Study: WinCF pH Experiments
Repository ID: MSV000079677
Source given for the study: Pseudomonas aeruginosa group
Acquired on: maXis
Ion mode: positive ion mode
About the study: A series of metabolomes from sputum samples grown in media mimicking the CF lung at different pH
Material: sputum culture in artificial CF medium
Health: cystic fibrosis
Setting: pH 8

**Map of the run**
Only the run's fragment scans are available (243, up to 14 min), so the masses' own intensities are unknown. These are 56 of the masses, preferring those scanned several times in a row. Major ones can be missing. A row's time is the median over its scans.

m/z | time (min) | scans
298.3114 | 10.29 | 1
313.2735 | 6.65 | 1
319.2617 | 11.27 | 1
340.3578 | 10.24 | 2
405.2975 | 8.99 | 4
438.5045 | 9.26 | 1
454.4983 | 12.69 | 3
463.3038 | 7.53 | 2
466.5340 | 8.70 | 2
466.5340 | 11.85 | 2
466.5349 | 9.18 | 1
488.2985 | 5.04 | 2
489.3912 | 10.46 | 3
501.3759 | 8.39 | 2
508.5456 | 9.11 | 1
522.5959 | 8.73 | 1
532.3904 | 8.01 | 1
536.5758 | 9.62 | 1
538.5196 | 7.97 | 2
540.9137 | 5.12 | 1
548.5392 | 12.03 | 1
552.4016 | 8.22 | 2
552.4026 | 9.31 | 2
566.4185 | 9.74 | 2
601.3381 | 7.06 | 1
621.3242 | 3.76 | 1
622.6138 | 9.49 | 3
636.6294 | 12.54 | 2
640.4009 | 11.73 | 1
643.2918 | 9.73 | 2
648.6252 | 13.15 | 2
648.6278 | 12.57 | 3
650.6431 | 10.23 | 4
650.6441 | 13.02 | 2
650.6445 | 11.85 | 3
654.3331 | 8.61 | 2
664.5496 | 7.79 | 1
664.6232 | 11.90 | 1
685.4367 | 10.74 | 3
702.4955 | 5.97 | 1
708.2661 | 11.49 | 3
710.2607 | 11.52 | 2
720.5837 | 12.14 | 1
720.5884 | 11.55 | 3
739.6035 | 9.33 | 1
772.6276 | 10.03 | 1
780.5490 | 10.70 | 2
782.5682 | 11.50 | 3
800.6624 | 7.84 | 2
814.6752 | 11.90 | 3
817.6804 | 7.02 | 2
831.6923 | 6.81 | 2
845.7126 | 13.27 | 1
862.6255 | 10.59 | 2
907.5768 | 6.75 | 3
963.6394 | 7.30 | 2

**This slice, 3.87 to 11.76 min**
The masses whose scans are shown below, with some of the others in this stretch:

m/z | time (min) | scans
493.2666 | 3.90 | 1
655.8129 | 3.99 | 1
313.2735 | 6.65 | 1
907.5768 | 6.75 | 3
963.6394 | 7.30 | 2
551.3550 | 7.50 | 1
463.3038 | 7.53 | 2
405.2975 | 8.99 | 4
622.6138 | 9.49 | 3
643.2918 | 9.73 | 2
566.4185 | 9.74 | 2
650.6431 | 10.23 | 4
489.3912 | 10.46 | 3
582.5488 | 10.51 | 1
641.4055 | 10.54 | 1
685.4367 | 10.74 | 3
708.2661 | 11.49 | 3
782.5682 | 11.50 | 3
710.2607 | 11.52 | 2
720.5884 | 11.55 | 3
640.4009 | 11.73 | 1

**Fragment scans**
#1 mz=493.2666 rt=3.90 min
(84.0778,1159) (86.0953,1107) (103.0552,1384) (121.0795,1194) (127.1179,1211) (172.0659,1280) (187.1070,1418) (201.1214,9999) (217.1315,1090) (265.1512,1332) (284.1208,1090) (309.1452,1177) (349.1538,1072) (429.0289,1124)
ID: Best ion formula, uncertain: C24H37N4O7+. This scan alone may not settle the call.

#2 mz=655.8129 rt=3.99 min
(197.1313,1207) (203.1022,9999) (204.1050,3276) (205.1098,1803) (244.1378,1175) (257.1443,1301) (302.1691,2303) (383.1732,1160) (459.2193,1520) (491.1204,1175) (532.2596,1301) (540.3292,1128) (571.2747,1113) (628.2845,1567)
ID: Unassigned.

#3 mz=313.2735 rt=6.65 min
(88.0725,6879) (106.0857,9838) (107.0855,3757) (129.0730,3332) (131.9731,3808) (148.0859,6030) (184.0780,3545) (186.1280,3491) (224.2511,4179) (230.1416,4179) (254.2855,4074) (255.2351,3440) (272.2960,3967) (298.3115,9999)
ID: Best ion formula, uncertain: C19H37O3+. Much of the strong signal is not assigned to this ion.

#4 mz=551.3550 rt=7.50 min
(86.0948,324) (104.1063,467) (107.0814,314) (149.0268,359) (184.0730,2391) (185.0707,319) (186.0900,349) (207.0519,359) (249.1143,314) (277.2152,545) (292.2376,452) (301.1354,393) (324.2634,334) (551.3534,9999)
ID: Fragments with one fitting formula: 107.0814 C3H11N2O2+, 104.1063 C5H14NO+.

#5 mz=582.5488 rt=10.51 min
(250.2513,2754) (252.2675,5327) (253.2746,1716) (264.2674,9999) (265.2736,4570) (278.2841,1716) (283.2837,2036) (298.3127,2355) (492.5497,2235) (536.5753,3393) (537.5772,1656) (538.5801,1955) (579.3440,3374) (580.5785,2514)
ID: Best ion formula, uncertain: C36H72NO4+. This scan alone may not settle the call. Much of the strong signal is not assigned to this ion.

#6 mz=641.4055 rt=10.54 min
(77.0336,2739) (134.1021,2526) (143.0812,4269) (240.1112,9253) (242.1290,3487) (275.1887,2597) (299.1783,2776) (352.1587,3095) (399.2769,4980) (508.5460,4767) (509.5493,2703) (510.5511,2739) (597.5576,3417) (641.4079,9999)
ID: Fragments with one fitting formula: 143.0812 C6H11N2O2+.

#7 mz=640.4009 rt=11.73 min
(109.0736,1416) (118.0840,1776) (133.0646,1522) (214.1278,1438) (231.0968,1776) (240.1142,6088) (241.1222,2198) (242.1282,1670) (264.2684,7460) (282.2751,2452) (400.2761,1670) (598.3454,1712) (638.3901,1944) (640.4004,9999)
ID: Best ion formula, uncertain: C42H50N5O+.

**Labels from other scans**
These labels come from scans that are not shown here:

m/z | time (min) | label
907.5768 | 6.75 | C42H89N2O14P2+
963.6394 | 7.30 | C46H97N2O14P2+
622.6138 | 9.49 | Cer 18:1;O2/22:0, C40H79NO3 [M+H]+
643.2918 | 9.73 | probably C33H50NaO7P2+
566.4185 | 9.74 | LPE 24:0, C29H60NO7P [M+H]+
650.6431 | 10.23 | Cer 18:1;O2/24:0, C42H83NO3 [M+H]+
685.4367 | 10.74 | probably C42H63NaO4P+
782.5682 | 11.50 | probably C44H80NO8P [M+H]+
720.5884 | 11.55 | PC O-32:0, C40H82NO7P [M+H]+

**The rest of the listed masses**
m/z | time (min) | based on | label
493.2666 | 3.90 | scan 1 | tentatively C24H37N4O7+
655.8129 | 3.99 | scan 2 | not assigned
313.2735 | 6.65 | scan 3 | tentatively C19H37O3+ (the spectrum may be mixed)
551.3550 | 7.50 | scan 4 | not assigned
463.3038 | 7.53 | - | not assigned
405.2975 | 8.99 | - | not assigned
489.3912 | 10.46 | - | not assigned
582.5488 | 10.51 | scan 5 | tentatively C36H72NO4+ (the spectrum may be mixed)
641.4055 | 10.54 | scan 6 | not assigned
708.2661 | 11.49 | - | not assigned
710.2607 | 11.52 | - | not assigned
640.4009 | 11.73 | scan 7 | tentatively C42H50N5O+